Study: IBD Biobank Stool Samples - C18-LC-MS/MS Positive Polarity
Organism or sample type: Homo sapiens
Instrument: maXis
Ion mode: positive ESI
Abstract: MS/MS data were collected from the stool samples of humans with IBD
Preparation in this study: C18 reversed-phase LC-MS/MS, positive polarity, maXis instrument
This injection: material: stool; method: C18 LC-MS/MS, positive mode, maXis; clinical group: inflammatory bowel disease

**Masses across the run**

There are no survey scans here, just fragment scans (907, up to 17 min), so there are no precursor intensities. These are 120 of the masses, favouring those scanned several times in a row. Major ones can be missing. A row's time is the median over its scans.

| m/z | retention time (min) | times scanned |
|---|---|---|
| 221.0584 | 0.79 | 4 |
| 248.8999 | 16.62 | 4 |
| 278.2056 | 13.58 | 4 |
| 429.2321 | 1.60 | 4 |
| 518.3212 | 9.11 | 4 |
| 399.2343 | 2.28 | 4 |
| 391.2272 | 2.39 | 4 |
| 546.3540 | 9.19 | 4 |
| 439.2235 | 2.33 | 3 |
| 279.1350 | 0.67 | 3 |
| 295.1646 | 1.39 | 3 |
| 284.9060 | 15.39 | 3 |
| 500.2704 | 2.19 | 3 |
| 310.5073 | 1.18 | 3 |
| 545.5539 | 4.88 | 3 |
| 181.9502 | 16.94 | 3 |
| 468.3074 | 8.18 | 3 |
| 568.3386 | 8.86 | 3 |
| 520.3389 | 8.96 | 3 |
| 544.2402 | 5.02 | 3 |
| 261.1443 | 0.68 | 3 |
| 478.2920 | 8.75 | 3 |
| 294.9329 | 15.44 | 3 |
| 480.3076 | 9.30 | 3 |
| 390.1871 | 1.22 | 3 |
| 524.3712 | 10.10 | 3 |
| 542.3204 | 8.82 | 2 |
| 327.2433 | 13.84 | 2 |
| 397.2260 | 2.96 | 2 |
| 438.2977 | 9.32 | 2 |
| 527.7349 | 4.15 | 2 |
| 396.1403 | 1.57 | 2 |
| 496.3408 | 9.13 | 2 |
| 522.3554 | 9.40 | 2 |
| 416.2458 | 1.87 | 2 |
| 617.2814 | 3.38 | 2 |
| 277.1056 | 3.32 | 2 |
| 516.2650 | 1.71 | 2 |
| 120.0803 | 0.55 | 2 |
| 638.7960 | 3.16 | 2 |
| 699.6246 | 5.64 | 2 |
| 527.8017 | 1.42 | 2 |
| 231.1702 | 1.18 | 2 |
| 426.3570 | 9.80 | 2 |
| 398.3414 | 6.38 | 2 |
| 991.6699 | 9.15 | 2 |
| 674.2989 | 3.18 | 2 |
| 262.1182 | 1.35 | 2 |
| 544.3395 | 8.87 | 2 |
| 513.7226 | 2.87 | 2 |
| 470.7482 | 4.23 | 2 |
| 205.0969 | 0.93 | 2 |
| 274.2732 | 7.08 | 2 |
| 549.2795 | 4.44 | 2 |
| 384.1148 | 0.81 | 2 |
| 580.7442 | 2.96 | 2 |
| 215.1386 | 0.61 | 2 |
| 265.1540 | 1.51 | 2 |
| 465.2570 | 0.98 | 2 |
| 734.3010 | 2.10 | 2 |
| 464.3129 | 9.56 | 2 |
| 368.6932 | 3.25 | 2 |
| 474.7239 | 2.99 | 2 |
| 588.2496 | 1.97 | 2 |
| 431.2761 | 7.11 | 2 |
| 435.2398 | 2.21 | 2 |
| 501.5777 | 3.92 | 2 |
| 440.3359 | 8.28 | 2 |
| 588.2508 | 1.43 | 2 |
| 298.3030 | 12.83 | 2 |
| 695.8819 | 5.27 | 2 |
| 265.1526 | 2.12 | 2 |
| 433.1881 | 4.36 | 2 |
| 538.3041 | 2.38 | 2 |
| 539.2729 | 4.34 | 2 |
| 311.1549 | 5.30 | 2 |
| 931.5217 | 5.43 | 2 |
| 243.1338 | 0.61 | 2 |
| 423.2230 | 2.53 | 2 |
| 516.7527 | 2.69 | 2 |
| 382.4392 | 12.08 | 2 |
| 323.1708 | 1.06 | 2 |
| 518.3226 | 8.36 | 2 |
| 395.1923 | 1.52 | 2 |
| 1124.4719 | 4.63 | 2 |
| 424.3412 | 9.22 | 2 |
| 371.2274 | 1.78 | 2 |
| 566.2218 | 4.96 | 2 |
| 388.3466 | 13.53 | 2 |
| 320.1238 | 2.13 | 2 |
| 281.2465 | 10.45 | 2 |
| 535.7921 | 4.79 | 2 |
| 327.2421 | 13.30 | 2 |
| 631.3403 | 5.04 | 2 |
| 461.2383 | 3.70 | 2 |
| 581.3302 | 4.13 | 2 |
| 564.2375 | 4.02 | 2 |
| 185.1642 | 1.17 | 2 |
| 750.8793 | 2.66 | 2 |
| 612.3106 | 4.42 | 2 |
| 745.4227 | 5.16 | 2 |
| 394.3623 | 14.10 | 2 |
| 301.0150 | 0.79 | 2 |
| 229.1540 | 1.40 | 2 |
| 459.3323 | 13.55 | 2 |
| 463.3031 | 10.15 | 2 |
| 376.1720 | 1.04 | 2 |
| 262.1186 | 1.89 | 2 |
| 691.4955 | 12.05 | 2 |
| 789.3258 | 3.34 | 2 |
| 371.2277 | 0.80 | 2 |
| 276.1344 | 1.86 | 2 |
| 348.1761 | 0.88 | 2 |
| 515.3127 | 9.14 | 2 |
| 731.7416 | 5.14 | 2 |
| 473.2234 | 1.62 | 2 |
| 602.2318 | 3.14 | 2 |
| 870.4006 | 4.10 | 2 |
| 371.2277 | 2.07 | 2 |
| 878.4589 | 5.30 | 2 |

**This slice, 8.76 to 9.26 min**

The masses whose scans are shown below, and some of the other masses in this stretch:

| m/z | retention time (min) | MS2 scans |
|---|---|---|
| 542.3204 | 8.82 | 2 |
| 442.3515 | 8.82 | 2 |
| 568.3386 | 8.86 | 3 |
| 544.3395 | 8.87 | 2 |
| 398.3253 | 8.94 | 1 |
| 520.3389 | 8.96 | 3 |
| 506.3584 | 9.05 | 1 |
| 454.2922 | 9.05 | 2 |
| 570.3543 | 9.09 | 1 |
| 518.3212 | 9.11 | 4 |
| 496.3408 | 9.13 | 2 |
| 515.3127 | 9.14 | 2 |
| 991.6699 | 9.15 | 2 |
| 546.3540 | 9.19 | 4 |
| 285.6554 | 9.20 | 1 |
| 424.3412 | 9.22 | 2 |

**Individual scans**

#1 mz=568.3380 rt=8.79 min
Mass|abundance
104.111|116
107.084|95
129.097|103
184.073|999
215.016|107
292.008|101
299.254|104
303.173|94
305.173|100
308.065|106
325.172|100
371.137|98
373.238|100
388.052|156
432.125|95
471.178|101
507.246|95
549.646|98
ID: Tentative composition C30H51NO7P+.
Annotated peaks:
m/z 107.084 C8H11+
m/z 184.073 C5H15NO4P+
m/z 305.173 C18H25O4+
m/z 308.065 C14H15NO5P+
m/z 373.238 C23H33O4+

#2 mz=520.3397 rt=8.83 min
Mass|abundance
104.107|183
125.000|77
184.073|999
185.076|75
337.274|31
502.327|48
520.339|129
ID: Fragments are those of a lysophosphatidylcholine. Mass fits LPC 18:2, C26H50NO7P, as [M+H]+. Double-bond position and branching are not determined.
Annotated peaks:
m/z 104.107 C5H14NO+
m/z 125.000 C2H6O4P+
m/z 184.073 C5H15NO4P+
m/z 502.327 C26H49NO6P+
m/z 520.339 C26H51NO7P+ (precursor)

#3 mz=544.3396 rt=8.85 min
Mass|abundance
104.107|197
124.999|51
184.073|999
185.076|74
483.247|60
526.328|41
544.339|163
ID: lysophosphatidylcholine; LPC 20:4; C28H50NO7P; [M+H]+.
Annotated peaks:
m/z 104.107 C5H14NO+
m/z 124.999 C2H6O4P+
m/z 184.073 C5H15NO4P+
m/z 526.328 C28H49NO6P+
m/z 544.339 C28H51NO7P+ (precursor)

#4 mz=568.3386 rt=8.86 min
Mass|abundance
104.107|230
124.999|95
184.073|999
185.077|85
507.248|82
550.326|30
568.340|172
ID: [M+H]+ of LPC 22:6, C30H50NO7P (rule-based lipid annotation).
Annotated peaks:
m/z 104.107 C5H14NO+
m/z 124.999 C2H6O4P+
m/z 184.073 C5H15NO4P+
m/z 568.340 C30H51NO7P+ (precursor)

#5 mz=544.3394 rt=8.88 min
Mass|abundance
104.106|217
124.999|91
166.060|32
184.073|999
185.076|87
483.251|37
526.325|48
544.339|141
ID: Probably LPC 20:4, C28H50NO7P, as [M+H]+.
Annotated peaks:
m/z 104.106 C5H14NO+
m/z 124.999 C2H6O4P+
m/z 184.073 C5H15NO4P+
m/z 526.325 C28H49NO6P+
m/z 544.339 C28H51NO7P+ (precursor)

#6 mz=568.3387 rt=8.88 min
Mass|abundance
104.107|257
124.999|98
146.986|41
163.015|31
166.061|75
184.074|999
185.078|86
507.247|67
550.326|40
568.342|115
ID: Probably LPC 22:6, C30H50NO7P, as [M+H]+.
Annotated peaks:
m/z 104.107 C5H14NO+
m/z 124.999 C2H6O4P+
m/z 568.342 C30H51NO7P+ (precursor)

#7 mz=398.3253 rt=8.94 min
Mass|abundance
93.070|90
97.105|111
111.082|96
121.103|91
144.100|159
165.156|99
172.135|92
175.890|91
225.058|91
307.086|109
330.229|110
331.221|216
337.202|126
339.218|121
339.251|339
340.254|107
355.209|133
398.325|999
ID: Tentative composition C23H44NO4+.

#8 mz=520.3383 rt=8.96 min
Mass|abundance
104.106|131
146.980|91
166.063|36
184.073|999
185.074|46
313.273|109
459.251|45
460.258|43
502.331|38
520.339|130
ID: A weak lead: LPC 18:2, C26H50NO7P, [M+H]+.
Annotated peaks:
m/z 104.106 C5H14NO+
m/z 184.073 C5H15NO4P+
m/z 313.273 C19H37O3+
m/z 520.339 C26H51NO7P+ (precursor)

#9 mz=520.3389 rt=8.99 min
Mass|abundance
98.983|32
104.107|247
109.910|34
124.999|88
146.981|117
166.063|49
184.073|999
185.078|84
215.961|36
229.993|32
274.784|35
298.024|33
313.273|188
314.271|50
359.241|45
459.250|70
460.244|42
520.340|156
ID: A weak lead: LPC 18:2, C26H50NO7P, [M+H]+.
Annotated peaks:
m/z 104.107 C5H14NO+
m/z 124.999 C2H6O4P+
m/z 184.073 C5H15NO4P+
m/z 313.273 C19H37O3+
m/z 520.340 C26H51NO7P+ (precursor)

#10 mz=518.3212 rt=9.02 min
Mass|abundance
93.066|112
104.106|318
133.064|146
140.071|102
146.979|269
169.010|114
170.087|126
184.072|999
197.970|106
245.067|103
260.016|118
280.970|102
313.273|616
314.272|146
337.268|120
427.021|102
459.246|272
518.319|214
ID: Tentative composition C24H50NNaO7P+. Class: Glycerophospholipids.
Annotated peaks:
m/z 104.106 C5H14NO+
m/z 133.064 C9H9O+
m/z 140.071 C7H10NO2+
m/z 313.273 C19H37O3+
m/z 337.268 C19H38NaO3+
m/z 459.246 C21H41NaO7P+
m/z 518.319 C24H50NNaO7P+ (precursor)

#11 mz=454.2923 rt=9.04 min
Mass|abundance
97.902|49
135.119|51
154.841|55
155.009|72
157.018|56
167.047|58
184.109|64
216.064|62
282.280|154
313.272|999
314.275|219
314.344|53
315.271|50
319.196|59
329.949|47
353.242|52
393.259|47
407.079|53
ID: LPE 16:0, C21H44NO7P, [M+H]+; lysophosphatidylethanolamine by its class-specific fragments.
Annotated peaks:
m/z 155.009 C3H8O5P+
m/z 167.047 C5H12O4P+
m/z 184.109 C6H19NO3P+
m/z 282.280 C18H36NO+
m/z 313.272 C19H37O3+
m/z 353.242 C17H38O5P+

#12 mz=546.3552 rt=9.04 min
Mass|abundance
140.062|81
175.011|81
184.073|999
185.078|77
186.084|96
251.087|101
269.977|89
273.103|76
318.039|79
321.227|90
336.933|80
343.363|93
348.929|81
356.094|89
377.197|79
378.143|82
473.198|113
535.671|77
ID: [M+H]+ of LPC 20:3, C28H52NO7P (rule-based lipid annotation). The chain is known only by its carbons and double bonds.
Annotated peaks:
m/z 184.073 C5H15NO4P+

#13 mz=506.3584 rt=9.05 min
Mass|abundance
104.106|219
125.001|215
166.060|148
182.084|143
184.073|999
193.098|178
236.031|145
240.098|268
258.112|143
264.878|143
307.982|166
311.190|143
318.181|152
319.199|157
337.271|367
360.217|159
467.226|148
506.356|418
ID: Tentative composition C26H53NO6P+. Much of the strong signal is not assigned to this ion.

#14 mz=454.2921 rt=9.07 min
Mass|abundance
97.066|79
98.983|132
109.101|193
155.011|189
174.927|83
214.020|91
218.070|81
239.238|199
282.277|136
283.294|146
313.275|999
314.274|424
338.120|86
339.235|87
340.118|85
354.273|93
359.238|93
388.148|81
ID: [M+H]+ of LPE 16:0, C21H44NO7P (rule-based lipid annotation).
Annotated peaks:
m/z 98.983 H4O4P+
m/z 109.101 C8H13+
m/z 239.238 C16H31O+
m/z 282.277 C18H36NO+
m/z 313.275 C19H37O3+
m/z 354.273 C17H41NO4P+

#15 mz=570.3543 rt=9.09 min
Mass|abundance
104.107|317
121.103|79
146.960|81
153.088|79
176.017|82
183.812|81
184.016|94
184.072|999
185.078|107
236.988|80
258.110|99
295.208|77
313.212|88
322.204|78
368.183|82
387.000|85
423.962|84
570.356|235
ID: lysophosphatidylcholine; LPC 22:5; C30H52NO7P; [M+H]+.
Annotated peaks:
m/z 104.107 C5H14NO+
m/z 184.016 C7H7NO3P+
m/z 184.072 C5H15NO4P+
m/z 313.212 C14H34O5P+
m/z 368.183 C15H31NO7P+
m/z 570.356 C30H53NO7P+ (precursor)

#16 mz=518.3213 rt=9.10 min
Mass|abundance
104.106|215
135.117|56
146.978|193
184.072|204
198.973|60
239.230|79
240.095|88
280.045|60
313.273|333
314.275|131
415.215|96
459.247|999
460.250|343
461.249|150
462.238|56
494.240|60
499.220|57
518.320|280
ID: Probably LPC 16:0, C24H50NO7P, as [M+Na]+.
Annotated peaks:
m/z 104.106 C5H14NO+
m/z 135.117 C10H15+
m/z 313.273 C19H37O3+
m/z 459.247 C21H41NaO7P+
m/z 518.320 C24H50NNaO7P+ (precursor)

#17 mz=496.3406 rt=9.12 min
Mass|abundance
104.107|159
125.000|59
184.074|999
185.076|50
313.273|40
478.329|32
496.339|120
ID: Comes out with scan 16, and together they fit one molecule, C24H50NO7P, as [M+Na]+ there and [M+H]+ here. Lipid: LPC 16:0 (C24H50NO7P, [M+H]+).
Annotated peaks:
m/z 104.107 C5H14NO+
m/z 125.000 C2H6O4P+
m/z 184.074 C5H15NO4P+
m/z 313.273 C19H37O3+
m/z 496.339 C24H51NO7P+ (precursor)

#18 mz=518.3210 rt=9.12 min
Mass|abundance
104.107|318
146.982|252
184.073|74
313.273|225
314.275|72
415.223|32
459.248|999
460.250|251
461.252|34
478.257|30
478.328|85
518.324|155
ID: Lipid LPC 16:0 (C24H50NO7P, [M+Na]+); chains and positions are not fixed.
Annotated peaks:
m/z 104.107 C5H14NO+
m/z 146.982 C2H5NaO4P+
m/z 313.273 C19H37O3+
m/z 459.248 C21H41NaO7P+

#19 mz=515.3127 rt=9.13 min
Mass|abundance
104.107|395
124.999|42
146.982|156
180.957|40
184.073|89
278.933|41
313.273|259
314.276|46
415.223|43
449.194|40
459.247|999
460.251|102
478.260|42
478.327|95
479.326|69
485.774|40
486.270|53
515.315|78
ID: Neutral losses: C4H8 to 459.247. Small ions: 104.107 C5H14NO+. Often a marker: 104.107 (choline); isomers are possible.

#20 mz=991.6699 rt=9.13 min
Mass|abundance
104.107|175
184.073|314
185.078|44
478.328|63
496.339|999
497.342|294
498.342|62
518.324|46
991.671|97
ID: Comes out with scan 16, and the two masses fit one molecule, C24H50NO7P, as [M+Na]+ there and [2M+H]+ here. So this ion is probably C48H101N2O14P2+.
Annotated peaks:
m/z 104.107 C5H14NO+
m/z 184.073 C5H15NO4P+
m/z 991.671 C48H101N2O14P2+ (precursor)

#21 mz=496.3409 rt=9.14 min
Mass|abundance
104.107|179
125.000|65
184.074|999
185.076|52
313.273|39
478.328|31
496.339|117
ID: Elutes with scan 16, and the two masses fit one molecule, C24H50NO7P, as [M+Na]+ there and [M+H]+ here. [M+H]+ of LPC 16:0, C24H50NO7P (rule-based lipid annotation).
Annotated peaks:
m/z 104.107 C5H14NO+
m/z 125.000 C2H6O4P+
m/z 496.339 C24H51NO7P+ (precursor)

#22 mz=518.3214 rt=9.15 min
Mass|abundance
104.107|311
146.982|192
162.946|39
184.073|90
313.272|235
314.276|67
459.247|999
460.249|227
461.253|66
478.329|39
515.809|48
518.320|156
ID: Level 3: C24H50NO7P | [M+Na]+ | LPC 16:0 or isomer. The spectrum gives chain length, not branching or attachment site.
Annotated peaks:
m/z 104.107 C5H14NO+
m/z 146.982 C2H5NaO4P+
m/z 313.272 C19H37O3+
m/z 459.247 C21H41NaO7P+
m/z 518.320 C24H50NNaO7P+ (precursor)

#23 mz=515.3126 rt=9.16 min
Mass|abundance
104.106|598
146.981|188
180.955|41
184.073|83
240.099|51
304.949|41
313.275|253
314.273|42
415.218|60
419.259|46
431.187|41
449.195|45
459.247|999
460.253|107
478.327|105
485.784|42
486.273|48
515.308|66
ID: Neutral losses: C4H8 to 459.247. Small ions: 104.106 C5H14NO+. Often a marker: 104.106 (choline); isomers are possible.

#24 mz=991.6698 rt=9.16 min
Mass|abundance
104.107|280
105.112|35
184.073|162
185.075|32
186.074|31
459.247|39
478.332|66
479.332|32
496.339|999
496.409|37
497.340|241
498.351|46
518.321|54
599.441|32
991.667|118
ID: Comes out with scan 16, and the two masses fit one molecule, C24H50NO7P, as [M+Na]+ there and [2M+H]+ here. So this ion is probably C48H101N2O14P2+.
Annotated peaks:
m/z 104.107 C5H14NO+
m/z 184.073 C5H15NO4P+
m/z 518.321 C26H49NO7P+
m/z 991.667 C48H101N2O14P2+ (precursor)

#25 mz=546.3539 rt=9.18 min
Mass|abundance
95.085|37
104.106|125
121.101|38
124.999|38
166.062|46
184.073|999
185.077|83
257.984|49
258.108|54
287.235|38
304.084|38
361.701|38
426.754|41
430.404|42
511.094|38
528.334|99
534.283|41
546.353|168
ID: lysophosphatidylcholine; LPC 20:3; C28H52NO7P; [M+H]+.
Annotated peaks:
m/z 104.106 C5H14NO+
m/z 166.062 C5H13NO3P+
m/z 184.073 C5H15NO4P+
m/z 258.108 C8H21NO6P+
m/z 546.353 C28H53NO7P+ (precursor)

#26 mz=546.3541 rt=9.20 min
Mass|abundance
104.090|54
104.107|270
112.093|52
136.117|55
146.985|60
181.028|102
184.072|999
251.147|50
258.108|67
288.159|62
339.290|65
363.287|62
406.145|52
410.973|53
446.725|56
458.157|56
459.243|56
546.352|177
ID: C28H53NO7P+; most likely C28H52NO7P as [M+H]+. No structure assigned.
Annotated peaks:
m/z 104.107 C5H14NO+
m/z 146.985 C4H4O4P+
m/z 184.072 C5H15NO4P+
m/z 258.108 C8H21NO6P+
m/z 288.159 C17H22NO3+
m/z 339.290 C21H39O3+
m/z 363.287 C23H39O3+
m/z 546.352 C28H53NO7P+ (precursor)

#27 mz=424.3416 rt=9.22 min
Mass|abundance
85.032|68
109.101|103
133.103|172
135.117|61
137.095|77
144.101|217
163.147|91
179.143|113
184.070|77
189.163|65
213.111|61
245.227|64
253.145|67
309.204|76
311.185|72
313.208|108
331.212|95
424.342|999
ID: Small ions: 163.147 C12H19+, 135.117 C10H15+, 109.101 C8H13+.

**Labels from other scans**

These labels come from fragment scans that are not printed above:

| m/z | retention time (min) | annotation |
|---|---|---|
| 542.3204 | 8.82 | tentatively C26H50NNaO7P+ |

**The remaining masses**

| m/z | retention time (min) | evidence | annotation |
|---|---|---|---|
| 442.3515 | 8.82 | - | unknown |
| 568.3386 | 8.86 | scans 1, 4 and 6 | LPC 22:6, C30H50NO7P [M+H]+ |
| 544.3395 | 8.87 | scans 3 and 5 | LPC 20:4, C28H50NO7P [M+H]+ |
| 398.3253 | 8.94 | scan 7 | tentatively C23H44NO4+ |
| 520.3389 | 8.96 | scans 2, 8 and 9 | LPC 18:2, C26H50NO7P [M+H]+ |
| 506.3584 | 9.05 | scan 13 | tentatively C26H53NO6P+ (the spectrum may be mixed) |
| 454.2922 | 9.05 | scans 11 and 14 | LPE 16:0, C21H44NO7P [M+H]+ |
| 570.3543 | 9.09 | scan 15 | LPC 22:5, C30H52NO7P [M+H]+ |
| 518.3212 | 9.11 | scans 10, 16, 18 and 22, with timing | probably [M+Na]+ of the molecule that gives 496.3408 (LPC 16:0) |
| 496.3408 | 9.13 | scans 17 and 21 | LPC 16:0, C24H50NO7P [M+H]+ |
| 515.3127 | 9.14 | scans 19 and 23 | unknown |
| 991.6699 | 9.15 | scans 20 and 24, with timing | probably [2M+H]+ of the molecule that gives 496.3408 (LPC 16:0) |
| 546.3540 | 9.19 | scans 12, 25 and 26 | LPC 20:3, C28H52NO7P [M+H]+ |
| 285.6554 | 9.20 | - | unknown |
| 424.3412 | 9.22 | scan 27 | unknown |

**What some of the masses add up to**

- At 9.13 min, 3 masses probably come from one molecule, LPC 16:0 (C24H50NO7P): 496.3408 [M+H]+, 518.3212 [M+Na]+ and 991.6699 [2M+H]+.